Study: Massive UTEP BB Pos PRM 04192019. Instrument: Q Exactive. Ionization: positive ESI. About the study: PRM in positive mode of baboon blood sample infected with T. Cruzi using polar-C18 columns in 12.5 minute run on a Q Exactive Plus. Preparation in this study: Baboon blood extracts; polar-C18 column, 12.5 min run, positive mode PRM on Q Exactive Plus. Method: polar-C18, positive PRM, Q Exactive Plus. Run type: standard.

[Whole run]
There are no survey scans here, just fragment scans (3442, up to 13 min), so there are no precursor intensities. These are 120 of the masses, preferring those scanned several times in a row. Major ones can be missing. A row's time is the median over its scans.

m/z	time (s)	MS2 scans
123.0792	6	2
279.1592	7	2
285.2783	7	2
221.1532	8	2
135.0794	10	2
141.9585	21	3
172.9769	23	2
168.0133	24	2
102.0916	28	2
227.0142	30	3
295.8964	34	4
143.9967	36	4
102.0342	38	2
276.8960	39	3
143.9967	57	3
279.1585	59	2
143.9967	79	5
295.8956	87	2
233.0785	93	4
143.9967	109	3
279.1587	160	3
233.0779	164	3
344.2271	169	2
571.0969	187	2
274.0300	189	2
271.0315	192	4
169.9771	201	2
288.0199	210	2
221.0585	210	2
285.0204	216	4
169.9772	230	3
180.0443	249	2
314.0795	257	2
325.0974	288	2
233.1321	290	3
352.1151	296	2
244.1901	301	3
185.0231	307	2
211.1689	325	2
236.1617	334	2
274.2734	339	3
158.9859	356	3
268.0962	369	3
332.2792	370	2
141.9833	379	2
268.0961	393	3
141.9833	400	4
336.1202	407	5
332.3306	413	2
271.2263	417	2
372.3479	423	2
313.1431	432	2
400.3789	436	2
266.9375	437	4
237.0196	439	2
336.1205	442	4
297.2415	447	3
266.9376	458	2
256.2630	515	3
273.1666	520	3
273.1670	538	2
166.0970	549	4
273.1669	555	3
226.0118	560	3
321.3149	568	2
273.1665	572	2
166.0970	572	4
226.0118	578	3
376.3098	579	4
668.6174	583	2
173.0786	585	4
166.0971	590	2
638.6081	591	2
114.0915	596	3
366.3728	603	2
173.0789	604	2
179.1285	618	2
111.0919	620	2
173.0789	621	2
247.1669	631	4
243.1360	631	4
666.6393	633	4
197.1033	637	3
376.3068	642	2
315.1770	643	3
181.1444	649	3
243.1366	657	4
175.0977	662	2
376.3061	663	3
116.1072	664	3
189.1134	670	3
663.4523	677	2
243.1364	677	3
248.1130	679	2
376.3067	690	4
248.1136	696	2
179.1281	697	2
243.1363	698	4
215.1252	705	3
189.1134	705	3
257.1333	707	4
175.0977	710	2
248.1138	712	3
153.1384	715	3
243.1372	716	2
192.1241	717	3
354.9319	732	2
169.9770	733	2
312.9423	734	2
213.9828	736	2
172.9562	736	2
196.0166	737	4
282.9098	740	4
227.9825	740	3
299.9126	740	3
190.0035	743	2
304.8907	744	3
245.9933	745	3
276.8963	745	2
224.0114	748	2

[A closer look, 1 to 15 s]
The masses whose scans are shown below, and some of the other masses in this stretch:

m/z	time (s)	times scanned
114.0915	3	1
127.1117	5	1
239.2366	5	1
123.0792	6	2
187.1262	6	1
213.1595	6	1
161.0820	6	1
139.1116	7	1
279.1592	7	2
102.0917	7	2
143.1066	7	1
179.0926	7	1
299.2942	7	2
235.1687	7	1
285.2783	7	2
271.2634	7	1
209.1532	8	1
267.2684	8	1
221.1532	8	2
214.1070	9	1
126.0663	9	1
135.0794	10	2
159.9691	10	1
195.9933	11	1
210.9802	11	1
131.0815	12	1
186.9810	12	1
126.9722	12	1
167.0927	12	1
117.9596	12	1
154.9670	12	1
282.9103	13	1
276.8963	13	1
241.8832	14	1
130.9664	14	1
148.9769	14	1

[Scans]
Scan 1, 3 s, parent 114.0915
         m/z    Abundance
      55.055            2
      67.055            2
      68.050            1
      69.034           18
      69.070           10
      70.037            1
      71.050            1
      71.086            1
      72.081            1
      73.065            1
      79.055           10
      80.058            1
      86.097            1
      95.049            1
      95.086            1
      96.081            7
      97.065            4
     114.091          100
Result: Ion formula C6H12NO+; adduct and structure open. (p = 1.00).
Fragment ions: 55.055 = C4H7+ loss of C2H5NO; 67.055 = C5H7+ loss of CH5NO; 68.050 = C4H6N+ loss of C2H6O; 69.034 = C4H5O+ loss of C2H7N; 69.070 = C5H9+ loss of CH3NO; 71.050 = C4H7O+ loss of C2H5N; 71.086 = C5H11+ loss of HNCO; 72.081 = C4H10N+ loss of C2H2O; 73.065 = C4H9O+ loss of C2H3N; 79.055 = C6H7+ loss of H2O + NH3; 86.097 = C5H12N+ loss of CO; 96.081 = C6H10N+ loss of H2O; 97.065 = C6H9O+ loss of NH3; 114.091 = C6H12NO+ (precursor)

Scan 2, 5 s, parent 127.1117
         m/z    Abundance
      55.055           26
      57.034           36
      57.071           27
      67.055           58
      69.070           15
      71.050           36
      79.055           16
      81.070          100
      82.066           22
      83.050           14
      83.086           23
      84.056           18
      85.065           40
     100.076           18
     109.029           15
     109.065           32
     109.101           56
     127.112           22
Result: Likely formula C8H14O ([M+H]+, ion C8H15O+). (p = 0.91).
Fragment ions: 55.055 = C4H7+ loss of C4H8O; 57.034 = C3H5O+ loss of C5H10; 57.071 = C4H9+ loss of C4H6O; 67.055 = C5H7+ loss of C3H8O; 69.070 = C5H9+ loss of C3H6O; 71.050 = C4H7O+ loss of C4H8; 79.055 = C6H7+; 81.070 = C6H9+ loss of C2H6O; 83.050 = C5H7O+ loss of C3H8; 83.086 = C6H11+ loss of C2H4O; 85.065 = C5H9O+ loss of C3H6; 109.101 = C8H13+ loss of H2O; 127.112 = C8H15O+ (precursor)
Candidates for C8H14O [M+H]+, with the chance of each: Oct-1-en-3-one, C=CC(=O)CCCCC (27%); 3-ethenylhex-1-en-3-ol, C=CC(O)(C=C)CCC (5%); octa-1,5-dien-4-ol, C=CCC(O)C=CCC (4%); 4-methylhepta-1,6-dien-4-ol, C=CCC(C)(O)CC=C (4%); something else (60%)

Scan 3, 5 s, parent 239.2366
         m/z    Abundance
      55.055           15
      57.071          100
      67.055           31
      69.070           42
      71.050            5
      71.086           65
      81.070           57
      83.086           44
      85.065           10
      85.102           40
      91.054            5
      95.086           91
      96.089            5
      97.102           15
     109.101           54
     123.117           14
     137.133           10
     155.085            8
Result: Ion formula C16H31O+; adduct and structure open. (p = 1.00).
Fragment ions: 55.055 = C4H7+; 57.071 = C4H9+; 67.055 = C5H7+; 69.070 = C5H9+; 71.050 = C4H7O+; 71.086 = C5H11+; 81.070 = C6H9+; 83.086 = C6H11+; 85.065 = C5H9O+; 85.102 = C6H13+; 95.086 = C7H11+; 97.102 = C7H13+; 109.101 = C8H13+; 123.117 = C9H15+; 137.133 = C10H17+

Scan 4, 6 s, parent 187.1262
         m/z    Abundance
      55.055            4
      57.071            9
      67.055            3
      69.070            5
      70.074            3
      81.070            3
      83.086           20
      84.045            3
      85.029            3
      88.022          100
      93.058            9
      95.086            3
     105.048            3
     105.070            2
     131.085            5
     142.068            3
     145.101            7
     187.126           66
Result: [M+H]+ of C9H18N2S, probably 3-cyclohexyl-1,1-dimethylthiourea, CN(C)C(=S)NC1CCCCC1. (p = 0.74).
Fragment ions: 57.071 = C4H9+; 69.070 = C5H9+; 83.086 = C6H11+; 88.022 = C3H6NS+ loss of C6H13N; 187.126 = C9H19N2S+ (precursor)
Candidates for C9H18N2S [M+H]+, with the chance of each: 3-cyclohexyl-1,1-dimethylthiourea, CN(C)C(=S)NC1CCCCC1 (74%); something else (26%)

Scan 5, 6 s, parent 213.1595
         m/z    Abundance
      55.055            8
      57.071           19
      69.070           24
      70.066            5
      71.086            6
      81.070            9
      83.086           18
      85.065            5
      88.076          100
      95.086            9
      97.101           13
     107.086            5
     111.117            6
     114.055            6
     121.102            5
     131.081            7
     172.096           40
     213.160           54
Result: Likely formula C11H20N2O2 ([M+H]+, ion C11H21N2O2+). (p = 0.82).
Fragment ions: 55.055 = C4H7+; 57.071 = C4H9+; 69.070 = C5H9+; 70.066 = C4H8N+; 71.086 = C5H11+; 81.070 = C6H9+; 83.086 = C6H11+; 85.065 = C5H9O+; 88.076 = C4H10NO+; 95.086 = C7H11+; 97.101 = C7H13+; 107.086 = C8H11+; 111.117 = C8H15+; 114.055 = C5H8NO2+ loss of C6H13N; 121.102 = C9H13+ loss of C2H8N2O2; 131.081 = C5H11N2O2+ loss of C6H10; 213.160 = C11H21N2O2+ (precursor)

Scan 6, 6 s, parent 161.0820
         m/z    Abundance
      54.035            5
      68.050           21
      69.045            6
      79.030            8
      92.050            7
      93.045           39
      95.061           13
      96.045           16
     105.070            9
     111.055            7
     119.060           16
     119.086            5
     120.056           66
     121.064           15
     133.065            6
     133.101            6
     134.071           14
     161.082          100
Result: Ion formula C8H9N4+; adduct and structure open. (p = 1.00).
Fragment ions: 54.035 = C3H4N+; 68.050 = C4H6N+ loss of C4H3N3; 69.045 = C3H5N2+ loss of C5H4N2; 79.030 = C4H3N2+ loss of C4H6N2; 92.050 = C6H6N+ loss of C2H3N3; 93.045 = C5H5N2+ loss of C3H4N2; 95.061 = C5H7N2+ loss of C3H2N2; 119.060 = C7H7N2+ loss of CH2N2; 120.056 = C6H6N3+ loss of C2H3N; 121.064 = C6H7N3+•; 134.071 = C7H8N3+ loss of HCN; 161.082 = C8H9N4+ (precursor)

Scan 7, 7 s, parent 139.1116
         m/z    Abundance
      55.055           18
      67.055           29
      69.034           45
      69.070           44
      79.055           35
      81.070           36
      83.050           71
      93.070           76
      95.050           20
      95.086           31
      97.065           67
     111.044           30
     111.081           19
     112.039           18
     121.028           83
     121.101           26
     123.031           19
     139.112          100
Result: Ion formula C9H15O+; adduct and structure open. (p = 1.00).
Fragment ions: 55.055 = C4H7+ loss of C5H8O; 67.055 = C5H7+ loss of C4H8O; 69.034 = C4H5O+ loss of C5H10; 69.070 = C5H9+ loss of C4H6O; 79.055 = C6H7+ loss of C3H8O; 81.070 = C6H9+ loss of C3H6O; 83.050 = C5H7O+ loss of C4H8; 93.070 = C7H9+ loss of C2H6O; 95.050 = C6H7O+ loss of C3H8; 95.086 = C7H11+ loss of C2H4O; 97.065 = C6H9O+ loss of C3H6; 111.081 = C7H11O+ loss of C2H4; 121.101 = C9H13+ loss of H2O; 139.112 = C9H15O+ (precursor)
Candidates for C9H14O [M+H]+, with the chance of each: 2,4-Nonadienal, CCCCC=CC=CC=O (25%); something else (75%)

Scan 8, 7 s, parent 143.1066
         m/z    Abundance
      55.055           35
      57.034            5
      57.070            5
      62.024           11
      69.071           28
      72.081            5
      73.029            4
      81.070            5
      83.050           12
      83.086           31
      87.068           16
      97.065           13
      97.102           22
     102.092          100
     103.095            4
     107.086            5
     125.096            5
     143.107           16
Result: Likely formula C8H14O2 ([M+H]+, ion C8H15O2+). (p = 0.92).
Fragment ions: 55.055 = C4H7+ loss of C4H8O2; 57.034 = C3H5O+ loss of C5H10O; 57.070 = C4H9+ loss of C4H6O2; 69.071 = C5H9+ loss of C3H6O2; 73.029 = C3H5O2+ loss of C5H10; 81.070 = C6H9+ loss of C2H6O2; 83.050 = C5H7O+ loss of C3H8O; 83.086 = C6H11+ loss of C2H4O2; 97.065 = C6H9O+ loss of C2H6O; 97.102 = C7H13+ loss of CH2O2; 107.086 = C8H11+ loss of 2 H2O; 125.096 = C8H13O+ loss of H2O; 143.107 = C8H15O2+ (precursor)

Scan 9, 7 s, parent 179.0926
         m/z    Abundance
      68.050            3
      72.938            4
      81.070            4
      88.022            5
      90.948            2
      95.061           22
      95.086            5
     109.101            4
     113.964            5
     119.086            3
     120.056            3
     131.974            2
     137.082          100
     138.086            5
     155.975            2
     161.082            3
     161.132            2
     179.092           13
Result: Likely formula C8H10N4O ([M+H]+, ion C8H11N4O+). (p = 0.87).
Fragment ions: 81.070 = C6H9+ loss of C2H2N4O; 95.061 = C5H7N2+ loss of C3H4N2O; 137.082 = C6H9N4+ loss of C2H2O; 179.092 = C8H11N4O+ (precursor)

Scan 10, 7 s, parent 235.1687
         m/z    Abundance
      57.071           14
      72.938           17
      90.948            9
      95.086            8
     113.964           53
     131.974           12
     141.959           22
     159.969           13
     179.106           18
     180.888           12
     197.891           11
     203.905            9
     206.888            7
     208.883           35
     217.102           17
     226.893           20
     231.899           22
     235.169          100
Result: Best ion formula, uncertain: C15H23O2+. Much of the strong signal is not assigned to this ion.

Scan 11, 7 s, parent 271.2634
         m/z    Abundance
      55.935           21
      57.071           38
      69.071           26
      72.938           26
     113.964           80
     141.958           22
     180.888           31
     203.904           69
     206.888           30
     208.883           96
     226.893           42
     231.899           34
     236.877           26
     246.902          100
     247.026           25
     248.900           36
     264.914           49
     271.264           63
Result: Best ion formula, uncertain: C17H35O2+. A better scan would help confirm this. Much of the strong signal is not assigned to this ion.

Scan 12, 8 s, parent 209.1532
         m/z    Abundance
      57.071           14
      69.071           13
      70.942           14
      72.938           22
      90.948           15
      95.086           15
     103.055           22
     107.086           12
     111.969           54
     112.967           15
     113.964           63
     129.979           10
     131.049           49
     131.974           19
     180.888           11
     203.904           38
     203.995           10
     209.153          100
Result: Best ion formula, uncertain: C13H21O2+. Much of the strong signal is not assigned to this ion.

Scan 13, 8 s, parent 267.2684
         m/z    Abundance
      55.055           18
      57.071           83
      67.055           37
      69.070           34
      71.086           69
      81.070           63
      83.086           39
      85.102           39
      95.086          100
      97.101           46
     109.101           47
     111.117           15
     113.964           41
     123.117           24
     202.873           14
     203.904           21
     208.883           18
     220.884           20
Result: Ion formula C18H35O+; adduct and structure open. (p = 1.00).
Fragment ions: 55.055 = C4H7+; 57.071 = C4H9+; 67.055 = C5H7+; 69.070 = C5H9+; 71.086 = C5H11+; 81.070 = C6H9+; 83.086 = C6H11+; 85.102 = C6H13+; 95.086 = C7H11+; 97.101 = C7H13+; 109.101 = C8H13+; 111.117 = C8H15+; 123.117 = C9H15+

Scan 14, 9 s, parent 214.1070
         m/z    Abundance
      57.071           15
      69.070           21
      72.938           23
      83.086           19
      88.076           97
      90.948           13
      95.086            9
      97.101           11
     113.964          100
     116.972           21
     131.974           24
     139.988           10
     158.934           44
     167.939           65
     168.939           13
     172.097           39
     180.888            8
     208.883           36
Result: Best ion formula, uncertain: C10H16NO4+. The call may need more than this one scan. Much of the strong signal is not assigned to this ion.

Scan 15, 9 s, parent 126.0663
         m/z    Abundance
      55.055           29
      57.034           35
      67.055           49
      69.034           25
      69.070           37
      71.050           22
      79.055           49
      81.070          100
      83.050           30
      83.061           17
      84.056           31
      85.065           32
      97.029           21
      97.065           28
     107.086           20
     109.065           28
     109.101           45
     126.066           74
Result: Best ion formula, uncertain: C5H8N3O+. The call may need more than this one scan.

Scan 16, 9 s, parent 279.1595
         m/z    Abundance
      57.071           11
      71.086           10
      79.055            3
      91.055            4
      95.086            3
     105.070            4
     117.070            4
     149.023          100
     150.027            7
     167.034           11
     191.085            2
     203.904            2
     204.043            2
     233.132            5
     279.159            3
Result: Tentatively MEHP, CCCCC(CC)COC(=O)c1ccccc1C(=O)O (C16H22O4, [M+H]+). (p = 0.64).
Fragment ions: 57.071 = C4H9+; 71.086 = C5H11+; 91.055 = C7H7+; 105.070 = C8H9+; 149.023 = C8H5O3+; 167.034 = C8H7O4+; 279.159 = C16H23O4+ (precursor)
Candidates for C16H22O4 [M+H]+, with the chance of each: MEHP, CCCCC(CC)COC(=O)c1ccccc1C(=O)O (64%); Octyl hydrogen phthalate, CCCCCCCCOC(=O)c1ccccc1C(=O)O (4%); something else (32%)

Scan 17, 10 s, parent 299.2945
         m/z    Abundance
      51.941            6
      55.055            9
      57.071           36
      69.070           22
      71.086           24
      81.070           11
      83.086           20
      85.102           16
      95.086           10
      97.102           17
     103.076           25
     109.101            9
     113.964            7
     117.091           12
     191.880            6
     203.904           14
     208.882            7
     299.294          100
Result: Likely formula C19H38O2 ([M+H]+, ion C19H39O2+). (p = 0.93).
Fragment ions: 55.055 = C4H7+; 57.071 = C4H9+; 69.070 = C5H9+; 71.086 = C5H11+; 81.070 = C6H9+; 83.086 = C6H11+; 85.102 = C6H13+; 95.086 = C7H11+; 97.102 = C7H13+; 103.076 = C5H11O2+; 109.101 = C8H13+; 117.091 = C6H13O2+; 299.294 = C19H39O2+ (precursor)

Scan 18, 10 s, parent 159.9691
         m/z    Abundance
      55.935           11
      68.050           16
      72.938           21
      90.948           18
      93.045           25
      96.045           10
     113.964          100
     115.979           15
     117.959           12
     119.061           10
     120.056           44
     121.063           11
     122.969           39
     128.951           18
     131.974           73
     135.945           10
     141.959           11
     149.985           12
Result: Reads as inorganic or metal-containing ion. A better scan would help confirm this. (p = 0.78)

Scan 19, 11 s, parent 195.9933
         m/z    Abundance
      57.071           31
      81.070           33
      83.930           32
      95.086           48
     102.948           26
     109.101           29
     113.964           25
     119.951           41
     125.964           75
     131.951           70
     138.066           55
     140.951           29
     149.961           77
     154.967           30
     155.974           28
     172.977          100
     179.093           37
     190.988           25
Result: Reads as inorganic or metal-containing ion. (p = 0.80)

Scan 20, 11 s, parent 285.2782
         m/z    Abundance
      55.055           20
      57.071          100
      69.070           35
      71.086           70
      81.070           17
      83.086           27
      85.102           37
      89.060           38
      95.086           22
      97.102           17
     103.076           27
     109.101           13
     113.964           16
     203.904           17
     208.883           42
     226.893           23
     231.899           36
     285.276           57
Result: Small ions: 103.076 C5H11O2+, 97.102 C7H13+, 89.060 C4H9O2+, 85.102 C6H13+, 83.086 C6H11+, 81.070 C6H9+, 71.086 C5H11+, 69.070 C5H9+, 57.071 C4H9+, 55.055 C4H7+. Often a marker: 89.060 (polyethylene glycol unit); isomers are possible.

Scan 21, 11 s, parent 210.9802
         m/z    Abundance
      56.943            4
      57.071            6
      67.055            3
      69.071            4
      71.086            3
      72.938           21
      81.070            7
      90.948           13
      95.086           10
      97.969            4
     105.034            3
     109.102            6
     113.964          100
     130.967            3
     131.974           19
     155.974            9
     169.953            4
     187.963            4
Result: Likely iron adduct ion: FeC6H7N2O3+. (p = 0.68)

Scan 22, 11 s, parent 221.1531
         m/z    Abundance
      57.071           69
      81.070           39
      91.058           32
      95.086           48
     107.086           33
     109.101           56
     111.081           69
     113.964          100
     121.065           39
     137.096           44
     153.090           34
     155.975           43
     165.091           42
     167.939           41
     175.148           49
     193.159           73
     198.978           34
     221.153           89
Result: Ion formula C14H21O2+; adduct and structure open. (p = 1.00).
Fragment ions: 57.071 = C4H9+; 81.070 = C6H9+; 95.086 = C7H11+; 107.086 = C8H11+; 109.101 = C8H13+; 111.081 = C7H11O+; 121.065 = C8H9O+; 137.096 = C9H13O+ loss of C5H8O; 153.090 = C9H13O2+ loss of C5H8; 165.091 = C10H13O2+ loss of C4H8; 175.148 = C13H19+ loss of CH2O2; 193.159 = C13H21O+ loss of CO; 221.153 = C14H21O2+ (precursor)

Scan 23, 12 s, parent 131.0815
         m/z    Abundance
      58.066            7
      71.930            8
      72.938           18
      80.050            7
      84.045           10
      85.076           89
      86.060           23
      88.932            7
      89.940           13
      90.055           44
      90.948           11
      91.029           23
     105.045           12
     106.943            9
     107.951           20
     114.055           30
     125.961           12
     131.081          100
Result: Ion formula C5H11N2O2+; adduct and structure open. (p = 1.00).
Fragment ions: 58.066 = C3H8N+ loss of C2H3NO2; 84.045 = C4H6NO+ loss of CH5NO; 85.076 = C4H9N2+ loss of CH2O2; 86.060 = C4H8NO+ loss of CH3NO; 90.055 = C3H8NO2+ loss of C2H3N; 114.055 = C5H8NO2+ loss of NH3; 131.081 = C5H11N2O2+ (precursor)

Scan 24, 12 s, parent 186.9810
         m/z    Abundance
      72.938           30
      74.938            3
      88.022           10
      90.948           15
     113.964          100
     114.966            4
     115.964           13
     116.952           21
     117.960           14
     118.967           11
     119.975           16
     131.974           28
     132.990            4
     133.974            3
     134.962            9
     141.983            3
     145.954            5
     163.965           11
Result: Reads as inorganic or metal-containing ion. (p = 0.80)

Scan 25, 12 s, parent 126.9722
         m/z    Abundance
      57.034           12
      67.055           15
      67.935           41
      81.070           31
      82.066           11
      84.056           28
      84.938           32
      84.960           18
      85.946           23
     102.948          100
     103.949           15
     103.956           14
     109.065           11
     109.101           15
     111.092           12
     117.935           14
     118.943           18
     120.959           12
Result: No annotation.

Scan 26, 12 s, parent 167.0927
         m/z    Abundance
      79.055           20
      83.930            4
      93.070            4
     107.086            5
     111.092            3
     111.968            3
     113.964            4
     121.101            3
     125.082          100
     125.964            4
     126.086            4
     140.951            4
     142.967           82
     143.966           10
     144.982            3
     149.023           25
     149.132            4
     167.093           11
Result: Best ion formula, uncertain: C7H11N4O+. (p = 0.57).
Fragment ions: 125.082 = C5H9N4+ loss of C2H2O; 167.093 = C7H11N4O+ (precursor)

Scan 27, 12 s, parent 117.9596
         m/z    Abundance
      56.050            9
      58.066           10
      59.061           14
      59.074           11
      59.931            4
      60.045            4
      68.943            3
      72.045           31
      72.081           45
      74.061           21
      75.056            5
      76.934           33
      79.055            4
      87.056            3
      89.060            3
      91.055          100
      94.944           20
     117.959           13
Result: Unknown.

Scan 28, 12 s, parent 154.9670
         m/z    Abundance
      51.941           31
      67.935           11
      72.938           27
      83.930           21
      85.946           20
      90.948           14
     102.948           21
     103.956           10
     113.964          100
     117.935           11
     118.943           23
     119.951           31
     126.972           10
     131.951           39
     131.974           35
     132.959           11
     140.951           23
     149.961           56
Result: Reads as inorganic or metal-containing ion. (p = 0.80)

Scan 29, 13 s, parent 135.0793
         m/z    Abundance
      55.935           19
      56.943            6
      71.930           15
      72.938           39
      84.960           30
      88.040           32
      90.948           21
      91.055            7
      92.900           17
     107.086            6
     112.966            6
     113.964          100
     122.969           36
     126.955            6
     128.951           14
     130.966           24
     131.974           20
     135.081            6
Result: Small ions: 107.086 C8H11+, 91.055 C7H7+.

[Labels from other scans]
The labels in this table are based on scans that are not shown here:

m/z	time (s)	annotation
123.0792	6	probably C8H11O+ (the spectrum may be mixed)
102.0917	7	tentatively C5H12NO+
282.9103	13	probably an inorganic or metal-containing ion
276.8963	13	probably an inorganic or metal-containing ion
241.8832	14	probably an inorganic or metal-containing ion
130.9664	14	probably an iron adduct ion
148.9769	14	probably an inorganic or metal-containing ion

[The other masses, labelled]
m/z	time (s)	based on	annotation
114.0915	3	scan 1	C6H12NO+
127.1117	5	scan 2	probably C8H14O [M+H]+
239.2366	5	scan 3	C16H31O+
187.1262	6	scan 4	likely 3-cyclohexyl-1,1-dimethylthiourea, C9H18N2S [M+H]+
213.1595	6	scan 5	probably C11H20N2O2 [M+H]+
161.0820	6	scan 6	C8H9N4+
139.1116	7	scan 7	C9H15O+
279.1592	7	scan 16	tentatively MEHP, C16H22O4 [M+H]+, usually a lab contaminant
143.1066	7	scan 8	probably C8H14O2 [M+H]+
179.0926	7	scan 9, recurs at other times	probably C8H10N4O [M+H]+ (perhaps background, or a peak's tail)
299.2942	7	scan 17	probably C19H38O2 [M+H]+
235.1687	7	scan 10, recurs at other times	tentatively C15H23O2+ (the spectrum may be mixed) (perhaps background, or a peak's tail)
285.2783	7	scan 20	not assigned
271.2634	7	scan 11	tentatively C17H35O2+ (the spectrum may be mixed)
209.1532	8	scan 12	tentatively C13H21O2+ (the spectrum may be mixed)
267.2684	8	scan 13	C18H35O+
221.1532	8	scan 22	C14H21O2+
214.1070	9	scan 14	tentatively C10H16NO4+ (the spectrum may be mixed)
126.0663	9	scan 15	tentatively C5H8N3O+
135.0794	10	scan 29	not assigned
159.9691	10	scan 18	probably an inorganic or metal-containing ion
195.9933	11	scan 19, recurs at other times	probably an inorganic or metal-containing ion (perhaps background, or a peak's tail)
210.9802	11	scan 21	probably an iron adduct ion
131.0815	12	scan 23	C5H11N2O2+
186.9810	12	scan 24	probably an inorganic or metal-containing ion
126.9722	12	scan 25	not assigned
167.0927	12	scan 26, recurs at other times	tentatively C7H11N4O+ (perhaps background, or a peak's tail)
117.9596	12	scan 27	not assigned
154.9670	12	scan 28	probably an inorganic or metal-containing ion